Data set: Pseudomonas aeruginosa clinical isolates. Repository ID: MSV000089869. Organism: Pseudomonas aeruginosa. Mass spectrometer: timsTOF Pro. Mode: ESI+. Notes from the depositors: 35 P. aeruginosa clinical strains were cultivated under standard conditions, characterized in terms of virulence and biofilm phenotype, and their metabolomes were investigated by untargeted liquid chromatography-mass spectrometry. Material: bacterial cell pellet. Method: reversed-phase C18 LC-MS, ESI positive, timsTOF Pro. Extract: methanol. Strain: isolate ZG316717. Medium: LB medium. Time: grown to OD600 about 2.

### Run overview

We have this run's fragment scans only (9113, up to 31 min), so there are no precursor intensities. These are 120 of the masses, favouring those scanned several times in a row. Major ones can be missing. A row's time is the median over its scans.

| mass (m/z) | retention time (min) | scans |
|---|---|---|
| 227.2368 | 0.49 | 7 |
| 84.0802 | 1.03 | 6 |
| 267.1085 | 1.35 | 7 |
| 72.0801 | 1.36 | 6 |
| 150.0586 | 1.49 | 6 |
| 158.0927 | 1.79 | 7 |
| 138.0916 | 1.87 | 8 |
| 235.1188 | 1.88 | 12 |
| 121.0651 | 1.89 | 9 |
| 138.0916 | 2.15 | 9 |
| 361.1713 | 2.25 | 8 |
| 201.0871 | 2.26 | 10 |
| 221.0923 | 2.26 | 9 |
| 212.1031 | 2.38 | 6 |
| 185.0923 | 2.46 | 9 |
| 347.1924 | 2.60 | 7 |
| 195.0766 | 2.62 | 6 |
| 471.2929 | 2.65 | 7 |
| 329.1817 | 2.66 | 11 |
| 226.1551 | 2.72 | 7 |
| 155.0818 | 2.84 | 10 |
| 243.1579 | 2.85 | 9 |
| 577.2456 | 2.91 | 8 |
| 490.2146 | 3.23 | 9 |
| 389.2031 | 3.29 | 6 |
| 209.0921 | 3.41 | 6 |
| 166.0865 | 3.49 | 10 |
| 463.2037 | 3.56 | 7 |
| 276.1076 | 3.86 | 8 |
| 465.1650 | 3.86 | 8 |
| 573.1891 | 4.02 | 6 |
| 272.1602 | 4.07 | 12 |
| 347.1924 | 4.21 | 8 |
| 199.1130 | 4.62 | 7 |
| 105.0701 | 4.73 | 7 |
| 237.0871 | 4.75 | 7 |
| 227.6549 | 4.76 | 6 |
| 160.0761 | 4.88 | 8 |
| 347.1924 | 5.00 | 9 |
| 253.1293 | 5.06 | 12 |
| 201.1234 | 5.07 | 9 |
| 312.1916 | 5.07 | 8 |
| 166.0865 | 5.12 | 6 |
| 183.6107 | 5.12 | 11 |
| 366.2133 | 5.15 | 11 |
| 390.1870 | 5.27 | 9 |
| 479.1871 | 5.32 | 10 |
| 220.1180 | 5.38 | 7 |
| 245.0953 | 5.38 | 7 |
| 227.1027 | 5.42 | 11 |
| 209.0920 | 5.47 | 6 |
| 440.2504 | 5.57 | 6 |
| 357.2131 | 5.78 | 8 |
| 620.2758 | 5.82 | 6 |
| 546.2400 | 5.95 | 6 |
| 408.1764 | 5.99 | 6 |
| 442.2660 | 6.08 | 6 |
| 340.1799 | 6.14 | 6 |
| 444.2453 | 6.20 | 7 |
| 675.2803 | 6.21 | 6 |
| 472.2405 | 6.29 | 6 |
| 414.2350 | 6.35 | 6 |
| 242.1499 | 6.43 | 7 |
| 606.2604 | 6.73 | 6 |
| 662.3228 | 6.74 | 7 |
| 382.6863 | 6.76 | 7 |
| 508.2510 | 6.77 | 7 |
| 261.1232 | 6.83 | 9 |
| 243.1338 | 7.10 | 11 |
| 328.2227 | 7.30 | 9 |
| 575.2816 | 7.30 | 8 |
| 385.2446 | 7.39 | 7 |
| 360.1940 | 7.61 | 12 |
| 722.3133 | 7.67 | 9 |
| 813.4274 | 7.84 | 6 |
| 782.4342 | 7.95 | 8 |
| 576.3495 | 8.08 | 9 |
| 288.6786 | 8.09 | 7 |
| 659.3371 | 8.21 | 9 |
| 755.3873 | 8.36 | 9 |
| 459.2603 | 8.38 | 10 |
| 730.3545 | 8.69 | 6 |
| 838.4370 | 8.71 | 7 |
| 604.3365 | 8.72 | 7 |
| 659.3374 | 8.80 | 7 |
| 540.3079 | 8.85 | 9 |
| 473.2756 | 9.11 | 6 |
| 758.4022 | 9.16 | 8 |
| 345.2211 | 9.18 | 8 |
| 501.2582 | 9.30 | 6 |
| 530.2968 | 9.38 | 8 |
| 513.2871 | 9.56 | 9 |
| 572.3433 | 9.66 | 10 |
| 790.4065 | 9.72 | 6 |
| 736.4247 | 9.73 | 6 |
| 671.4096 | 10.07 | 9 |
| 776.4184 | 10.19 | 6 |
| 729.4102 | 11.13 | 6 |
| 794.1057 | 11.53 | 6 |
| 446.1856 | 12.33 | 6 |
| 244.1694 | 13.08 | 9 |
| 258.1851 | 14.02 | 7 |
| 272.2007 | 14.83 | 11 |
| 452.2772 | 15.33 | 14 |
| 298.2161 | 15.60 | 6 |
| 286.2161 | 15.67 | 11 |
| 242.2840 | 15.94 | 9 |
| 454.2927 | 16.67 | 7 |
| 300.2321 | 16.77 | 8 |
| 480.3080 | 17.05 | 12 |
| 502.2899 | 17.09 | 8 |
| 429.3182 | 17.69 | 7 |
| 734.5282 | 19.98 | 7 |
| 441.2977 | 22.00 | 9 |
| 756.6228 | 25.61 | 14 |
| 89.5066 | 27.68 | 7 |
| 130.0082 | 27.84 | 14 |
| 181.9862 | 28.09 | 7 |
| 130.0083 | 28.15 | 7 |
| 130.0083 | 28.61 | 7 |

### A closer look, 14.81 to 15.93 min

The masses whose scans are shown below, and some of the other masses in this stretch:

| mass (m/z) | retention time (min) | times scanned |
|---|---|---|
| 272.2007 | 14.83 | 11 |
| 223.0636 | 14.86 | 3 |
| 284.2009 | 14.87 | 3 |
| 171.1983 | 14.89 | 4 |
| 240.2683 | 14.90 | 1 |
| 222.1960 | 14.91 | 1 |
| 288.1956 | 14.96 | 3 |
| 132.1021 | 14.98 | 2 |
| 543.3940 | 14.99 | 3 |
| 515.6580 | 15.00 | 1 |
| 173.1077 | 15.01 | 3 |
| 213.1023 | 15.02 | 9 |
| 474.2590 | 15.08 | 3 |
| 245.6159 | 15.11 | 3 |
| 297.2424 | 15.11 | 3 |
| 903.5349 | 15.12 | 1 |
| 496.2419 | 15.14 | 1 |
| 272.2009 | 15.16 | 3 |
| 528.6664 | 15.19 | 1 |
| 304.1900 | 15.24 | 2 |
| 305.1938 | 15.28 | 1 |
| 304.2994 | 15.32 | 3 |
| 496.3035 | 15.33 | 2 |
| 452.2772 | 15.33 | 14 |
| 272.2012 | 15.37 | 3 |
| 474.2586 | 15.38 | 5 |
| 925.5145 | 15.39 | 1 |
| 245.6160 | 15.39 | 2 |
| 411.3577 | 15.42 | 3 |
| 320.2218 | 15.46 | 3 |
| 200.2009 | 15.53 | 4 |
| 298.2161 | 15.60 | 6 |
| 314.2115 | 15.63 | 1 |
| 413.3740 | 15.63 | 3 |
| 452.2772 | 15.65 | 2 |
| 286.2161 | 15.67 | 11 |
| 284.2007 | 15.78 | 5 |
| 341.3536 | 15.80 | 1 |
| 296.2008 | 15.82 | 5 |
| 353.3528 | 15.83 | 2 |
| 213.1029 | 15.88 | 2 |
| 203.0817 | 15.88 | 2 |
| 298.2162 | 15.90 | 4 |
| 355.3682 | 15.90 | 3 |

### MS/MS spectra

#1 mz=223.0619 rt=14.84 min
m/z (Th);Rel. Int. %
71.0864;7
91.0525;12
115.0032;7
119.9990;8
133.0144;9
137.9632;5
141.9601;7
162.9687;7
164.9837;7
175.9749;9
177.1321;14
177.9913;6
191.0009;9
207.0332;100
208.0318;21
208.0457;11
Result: Low-mass fragments fit 115.0032 C4H3O4+.

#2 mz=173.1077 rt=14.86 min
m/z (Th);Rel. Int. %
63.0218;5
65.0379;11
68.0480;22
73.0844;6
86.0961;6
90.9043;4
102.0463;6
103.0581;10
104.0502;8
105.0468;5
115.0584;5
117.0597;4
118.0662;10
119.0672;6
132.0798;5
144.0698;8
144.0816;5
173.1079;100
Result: The ion is C11H13N2+. A better scan would help confirm this.

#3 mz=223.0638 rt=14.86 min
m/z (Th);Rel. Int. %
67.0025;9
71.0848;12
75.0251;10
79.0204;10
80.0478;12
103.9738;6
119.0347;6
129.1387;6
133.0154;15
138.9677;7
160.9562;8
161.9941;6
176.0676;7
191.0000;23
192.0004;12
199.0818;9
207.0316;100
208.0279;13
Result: Best ion formula, uncertain: C9H19S3+. A better scan would help confirm this.

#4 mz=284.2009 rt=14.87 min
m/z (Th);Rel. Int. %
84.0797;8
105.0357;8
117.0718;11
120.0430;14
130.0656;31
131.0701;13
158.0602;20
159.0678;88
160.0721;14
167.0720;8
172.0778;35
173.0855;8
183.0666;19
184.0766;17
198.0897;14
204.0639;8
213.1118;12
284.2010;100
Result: Ion C19H26NO+, likely [M+H]+ of C19H25NO; structure open. A better scan would help confirm this. Confidence 0.78.

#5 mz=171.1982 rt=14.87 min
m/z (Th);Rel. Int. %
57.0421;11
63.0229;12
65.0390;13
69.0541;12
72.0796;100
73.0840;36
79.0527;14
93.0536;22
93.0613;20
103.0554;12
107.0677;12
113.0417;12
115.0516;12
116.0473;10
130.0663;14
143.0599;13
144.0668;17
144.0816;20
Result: Unassigned.

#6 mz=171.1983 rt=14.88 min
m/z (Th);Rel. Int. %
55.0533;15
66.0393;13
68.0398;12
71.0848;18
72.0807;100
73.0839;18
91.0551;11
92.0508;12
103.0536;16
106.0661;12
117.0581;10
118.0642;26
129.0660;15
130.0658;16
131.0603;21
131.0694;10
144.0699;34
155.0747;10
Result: No confident match or formula.

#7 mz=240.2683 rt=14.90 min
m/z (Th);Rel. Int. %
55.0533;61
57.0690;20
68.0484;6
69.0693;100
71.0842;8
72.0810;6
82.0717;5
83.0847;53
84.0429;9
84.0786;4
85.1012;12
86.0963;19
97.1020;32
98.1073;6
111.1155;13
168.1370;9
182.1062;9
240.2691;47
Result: Best ion formula, uncertain: C16H34N+. This spectrum alone may not be enough to confirm it. Confidence 0.82.
Chance of each structure for C16H33N [M+H]+:
2-decyl-6-methylpiperidine, CCCCCCCCCCC1CCCC(C)N1 (0.26)
hexadec-7-en-1-amine, CCCCCCCCC=CCCCCCCN (0.06)
something else (0.68)

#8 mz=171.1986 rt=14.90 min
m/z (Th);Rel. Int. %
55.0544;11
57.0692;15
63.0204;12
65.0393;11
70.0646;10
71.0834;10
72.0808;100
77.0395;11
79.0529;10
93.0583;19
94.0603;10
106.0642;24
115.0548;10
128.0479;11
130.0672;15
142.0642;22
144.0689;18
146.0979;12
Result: No annotation.

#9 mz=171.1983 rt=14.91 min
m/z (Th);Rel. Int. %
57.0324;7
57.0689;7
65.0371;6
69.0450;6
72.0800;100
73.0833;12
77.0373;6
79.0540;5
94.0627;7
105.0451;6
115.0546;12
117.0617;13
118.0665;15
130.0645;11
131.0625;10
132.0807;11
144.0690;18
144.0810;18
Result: Unassigned.

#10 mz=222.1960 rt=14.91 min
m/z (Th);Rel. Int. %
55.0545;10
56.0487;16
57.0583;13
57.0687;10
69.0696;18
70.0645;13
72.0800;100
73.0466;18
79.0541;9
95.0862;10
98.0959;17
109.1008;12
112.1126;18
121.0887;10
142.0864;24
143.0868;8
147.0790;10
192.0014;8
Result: Assigned product ions: 112.1126 C7H14N+, 98.0959 C6H12N+, 72.0800 C4H10N+, 69.0696 C5H9+. Best ion formula, uncertain: C13H24N3+. Confidence 0.57.

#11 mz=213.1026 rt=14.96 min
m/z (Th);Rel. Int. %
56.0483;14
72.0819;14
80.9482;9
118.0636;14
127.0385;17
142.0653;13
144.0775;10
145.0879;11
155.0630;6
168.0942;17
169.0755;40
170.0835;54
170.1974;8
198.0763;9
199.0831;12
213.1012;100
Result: Fragment formulas: 169.0755 C11H9N2+, 142.0653 C10H8N+. [M+H]+ of C13H12N2O; a weak lead is Harmine, COc1ccc2c(c1)[nH]c1c(C)nccc12 or something close to it.

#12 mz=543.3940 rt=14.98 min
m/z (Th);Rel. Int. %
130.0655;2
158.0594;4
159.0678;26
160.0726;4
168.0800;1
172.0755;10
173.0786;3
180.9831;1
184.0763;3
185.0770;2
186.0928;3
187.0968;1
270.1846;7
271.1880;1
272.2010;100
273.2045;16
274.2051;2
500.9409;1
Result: Assigned ions: 272.2010 C18H26NO+, 270.1846 C18H24NO+, 172.0755 C11H10NO+. Best ion formula, uncertain: C36H51N2O2+. Confidence 0.89.

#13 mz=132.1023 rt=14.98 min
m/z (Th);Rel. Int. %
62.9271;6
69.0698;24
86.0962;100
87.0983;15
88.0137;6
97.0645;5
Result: Assigned product ions: 86.0962 C5H12N+, 69.0698 C5H9+. [M+H]+ of C6H13NO2; a weak lead is Isoleucine, CCC(C)C(N)C(=O)O or something close to it. Confidence 0.56. Likely class: Carboxylic acids and derivatives.

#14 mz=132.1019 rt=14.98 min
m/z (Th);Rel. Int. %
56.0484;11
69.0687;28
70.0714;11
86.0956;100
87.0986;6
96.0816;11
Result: Ion C6H14NO2+, likely [M+H]+ of C6H13NO2; structure open. Confidence 0.93. Likely class: Carboxylic acids and derivatives. A better scan would help confirm this.
Chance of each structure for C6H13NO2 [M+H]+:
Leucine, CC(C)CC(N)C(=O)O (0.47)
Isoleucine, CCC(C)C(N)C(=O)O (0.07)
something else (0.46)

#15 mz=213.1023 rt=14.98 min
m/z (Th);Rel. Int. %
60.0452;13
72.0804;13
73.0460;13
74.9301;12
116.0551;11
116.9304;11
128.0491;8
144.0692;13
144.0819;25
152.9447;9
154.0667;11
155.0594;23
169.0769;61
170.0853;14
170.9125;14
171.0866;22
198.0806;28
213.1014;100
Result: Assigned product ions: 169.0769 C11H9N2+, 128.0491 C9H6N+, 60.0452 C2H6NO+. Ion C13H13N2O+, likely [M+H]+ of C13H12N2O; structure open.

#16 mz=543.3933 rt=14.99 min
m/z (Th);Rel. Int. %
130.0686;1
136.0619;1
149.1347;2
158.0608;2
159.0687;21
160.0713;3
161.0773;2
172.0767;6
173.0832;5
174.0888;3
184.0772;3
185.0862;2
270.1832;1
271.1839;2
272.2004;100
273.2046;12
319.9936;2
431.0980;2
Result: Best ion formula, uncertain: C36H51N2O2+. Confidence 0.89.

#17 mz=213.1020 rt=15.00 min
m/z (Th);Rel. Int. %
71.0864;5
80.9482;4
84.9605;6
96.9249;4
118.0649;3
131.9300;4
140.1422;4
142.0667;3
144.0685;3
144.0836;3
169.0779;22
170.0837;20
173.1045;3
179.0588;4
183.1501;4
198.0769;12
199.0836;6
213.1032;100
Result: Ion C13H13N2O+, likely [M+H]+ of C13H12N2O; structure open.

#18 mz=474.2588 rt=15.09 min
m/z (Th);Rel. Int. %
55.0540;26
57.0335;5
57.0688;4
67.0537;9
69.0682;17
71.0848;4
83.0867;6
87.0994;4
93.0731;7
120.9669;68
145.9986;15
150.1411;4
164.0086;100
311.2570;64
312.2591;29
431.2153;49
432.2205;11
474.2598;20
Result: Fragment formulas: 431.2153 C19H37NaO7P+, 164.0086 C2H8NNaO4P+, 55.0540 C4H7+. Ion C21H42NNaO7P+, likely [M+Na]+ of C21H42NO7P; structure open. Confidence 0.96.

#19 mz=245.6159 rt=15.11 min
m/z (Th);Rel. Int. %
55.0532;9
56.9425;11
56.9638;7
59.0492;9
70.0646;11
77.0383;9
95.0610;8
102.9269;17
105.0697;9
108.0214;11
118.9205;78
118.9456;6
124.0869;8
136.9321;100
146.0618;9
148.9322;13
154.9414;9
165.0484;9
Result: Likely inorganic or metal-containing ion. A better scan would help confirm this. Confidence 0.78.

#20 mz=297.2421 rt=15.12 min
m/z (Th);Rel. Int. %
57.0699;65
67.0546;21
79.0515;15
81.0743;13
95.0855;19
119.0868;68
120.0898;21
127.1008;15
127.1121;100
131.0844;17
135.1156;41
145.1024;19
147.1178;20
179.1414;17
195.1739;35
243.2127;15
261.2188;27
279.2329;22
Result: Fragment formulas: 279.2329 C18H31O2+, 195.1739 C13H23O+, 147.1178 C11H15+, 127.1121 C8H15O+, 67.0546 C5H7+, 57.0699 C4H9+. The ion is C18H33O3+.

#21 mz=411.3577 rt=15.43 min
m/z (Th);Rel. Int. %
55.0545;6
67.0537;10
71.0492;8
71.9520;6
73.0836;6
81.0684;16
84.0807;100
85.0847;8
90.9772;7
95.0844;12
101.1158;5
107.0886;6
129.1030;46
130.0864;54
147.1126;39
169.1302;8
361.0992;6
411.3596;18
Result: Peaks explained: 130.0864 C6H12NO2+, 129.1030 C6H13N2O+, 84.0807 C5H10N+. Ion C24H47N2O3+, likely [M+H]+ of C24H46N2O3; structure open. Confidence 0.96.

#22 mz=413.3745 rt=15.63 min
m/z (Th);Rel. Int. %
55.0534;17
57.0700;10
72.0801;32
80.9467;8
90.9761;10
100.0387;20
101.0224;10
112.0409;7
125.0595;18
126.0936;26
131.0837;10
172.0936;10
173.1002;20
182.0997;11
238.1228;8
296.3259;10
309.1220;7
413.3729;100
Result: Low-mass fragments fit 100.0387 C4H6NO2+, 72.0801 C4H10N+, 57.0700 C4H9+, 55.0534 C4H7+.

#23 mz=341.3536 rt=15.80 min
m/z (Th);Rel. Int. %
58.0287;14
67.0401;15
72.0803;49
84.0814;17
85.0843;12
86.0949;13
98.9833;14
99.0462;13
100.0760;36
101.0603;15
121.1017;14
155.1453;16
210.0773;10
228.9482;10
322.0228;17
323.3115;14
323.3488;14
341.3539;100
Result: Best ion formula, uncertain: C21H45N2O+. A better scan would help confirm this.

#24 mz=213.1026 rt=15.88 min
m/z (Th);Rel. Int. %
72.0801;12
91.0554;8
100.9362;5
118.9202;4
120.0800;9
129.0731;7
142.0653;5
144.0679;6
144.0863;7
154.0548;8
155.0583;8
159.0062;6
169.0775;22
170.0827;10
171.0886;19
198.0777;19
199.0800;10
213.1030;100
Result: Ion C13H13N2O+, likely [M+H]+ of C13H12N2O; structure open.

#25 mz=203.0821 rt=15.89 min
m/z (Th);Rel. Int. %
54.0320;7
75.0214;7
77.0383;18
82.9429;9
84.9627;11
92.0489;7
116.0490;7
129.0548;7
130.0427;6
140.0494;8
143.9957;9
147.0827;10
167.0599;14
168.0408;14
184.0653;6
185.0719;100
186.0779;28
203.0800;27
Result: Fragment formulas: 185.0719 C11H9N2O+, 167.0599 C11H7N2+, 77.0383 C6H5+. Ion C11H11N2O2+, likely [M+H]+ of C11H10N2O2; structure open. Confidence 0.87.
Chance of each structure for C11H10N2O2 [M+H]+:
1,6-diaminonaphthalene-2-carboxylic acid, Nc1ccc2c(N)c(C(=O)O)ccc2c1 (0.34)
Vasicinone, O=c1c2ccccc2nc2n1CCC2O (0.20)
something else (0.46)

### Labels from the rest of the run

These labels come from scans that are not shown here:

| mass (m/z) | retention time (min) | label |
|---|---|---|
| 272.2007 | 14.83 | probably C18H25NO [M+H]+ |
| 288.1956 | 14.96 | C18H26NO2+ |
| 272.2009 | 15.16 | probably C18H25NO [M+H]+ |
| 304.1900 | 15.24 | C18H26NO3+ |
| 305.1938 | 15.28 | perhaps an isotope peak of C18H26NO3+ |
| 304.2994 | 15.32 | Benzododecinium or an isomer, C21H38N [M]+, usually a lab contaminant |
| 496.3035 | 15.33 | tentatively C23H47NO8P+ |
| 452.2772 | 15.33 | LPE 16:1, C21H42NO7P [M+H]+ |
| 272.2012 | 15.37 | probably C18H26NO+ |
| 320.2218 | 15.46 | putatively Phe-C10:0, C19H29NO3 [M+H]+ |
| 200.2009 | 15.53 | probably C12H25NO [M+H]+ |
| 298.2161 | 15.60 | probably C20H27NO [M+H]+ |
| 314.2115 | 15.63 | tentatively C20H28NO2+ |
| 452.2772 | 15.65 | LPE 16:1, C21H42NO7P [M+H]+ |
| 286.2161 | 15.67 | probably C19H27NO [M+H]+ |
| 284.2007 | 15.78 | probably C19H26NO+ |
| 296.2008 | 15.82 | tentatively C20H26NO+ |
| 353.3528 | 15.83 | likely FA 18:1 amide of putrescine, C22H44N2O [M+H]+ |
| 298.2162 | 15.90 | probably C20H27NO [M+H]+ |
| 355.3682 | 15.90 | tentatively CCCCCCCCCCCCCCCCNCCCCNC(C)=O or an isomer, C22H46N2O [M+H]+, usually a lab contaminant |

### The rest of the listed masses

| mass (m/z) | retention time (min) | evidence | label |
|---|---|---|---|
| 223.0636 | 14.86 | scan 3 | tentatively C9H19S3+ |
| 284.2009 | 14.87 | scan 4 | probably C19H25NO [M+H]+ |
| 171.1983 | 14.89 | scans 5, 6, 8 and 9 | not assigned |
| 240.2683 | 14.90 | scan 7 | tentatively C16H34N+ |
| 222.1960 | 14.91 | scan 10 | tentatively C13H24N3+ |
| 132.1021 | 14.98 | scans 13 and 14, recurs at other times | tentatively Isoleucine or an isomer, C6H13NO2 [M+H]+ (perhaps background, or a peak's tail) |
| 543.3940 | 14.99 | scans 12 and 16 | tentatively C36H51N2O2+ |
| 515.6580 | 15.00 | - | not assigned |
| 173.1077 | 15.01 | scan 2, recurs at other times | probably C11H13N2+ (perhaps background, or a peak's tail) |
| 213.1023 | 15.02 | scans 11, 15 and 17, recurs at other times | tentatively Harmine or an isomer, C13H12N2O [M+H]+ (perhaps background, or a peak's tail) |
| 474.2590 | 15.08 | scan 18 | probably C21H42NO7P [M+Na]+ |
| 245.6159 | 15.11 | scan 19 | probably an inorganic or metal-containing ion |
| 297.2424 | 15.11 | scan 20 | probably C18H33O3+ |
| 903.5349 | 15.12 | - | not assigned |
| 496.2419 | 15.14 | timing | probably [M+2Na-H]+ of the molecule that gives 474.2590 (C21H42NO7P) |
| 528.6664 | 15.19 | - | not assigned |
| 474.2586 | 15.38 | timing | probably [M+Na]+ of the molecule that gives 452.2772 (LPE 16:1) |
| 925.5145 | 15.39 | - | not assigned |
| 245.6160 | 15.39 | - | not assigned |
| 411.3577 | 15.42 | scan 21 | probably C24H46N2O3 [M+H]+ |
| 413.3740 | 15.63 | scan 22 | not assigned |
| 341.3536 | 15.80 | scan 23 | tentatively C21H45N2O+ |
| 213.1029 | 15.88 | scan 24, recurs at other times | probably C13H12N2O [M+H]+ (perhaps background, or a peak's tail) |
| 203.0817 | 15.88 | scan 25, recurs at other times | probably C11H10N2O2 [M+H]+ (perhaps background, or a peak's tail) |

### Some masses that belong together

- At 15.08 min, 2 masses probably come from one molecule, C21H42NO7P: 474.2590 [M+Na]+ and 496.2419 [M+2Na-H]+.
- At 15.33 min, 2 masses probably come from one molecule, LPE 16:1 (C21H42NO7P): 452.2772 [M+H]+ and 474.2586 [M+Na]+.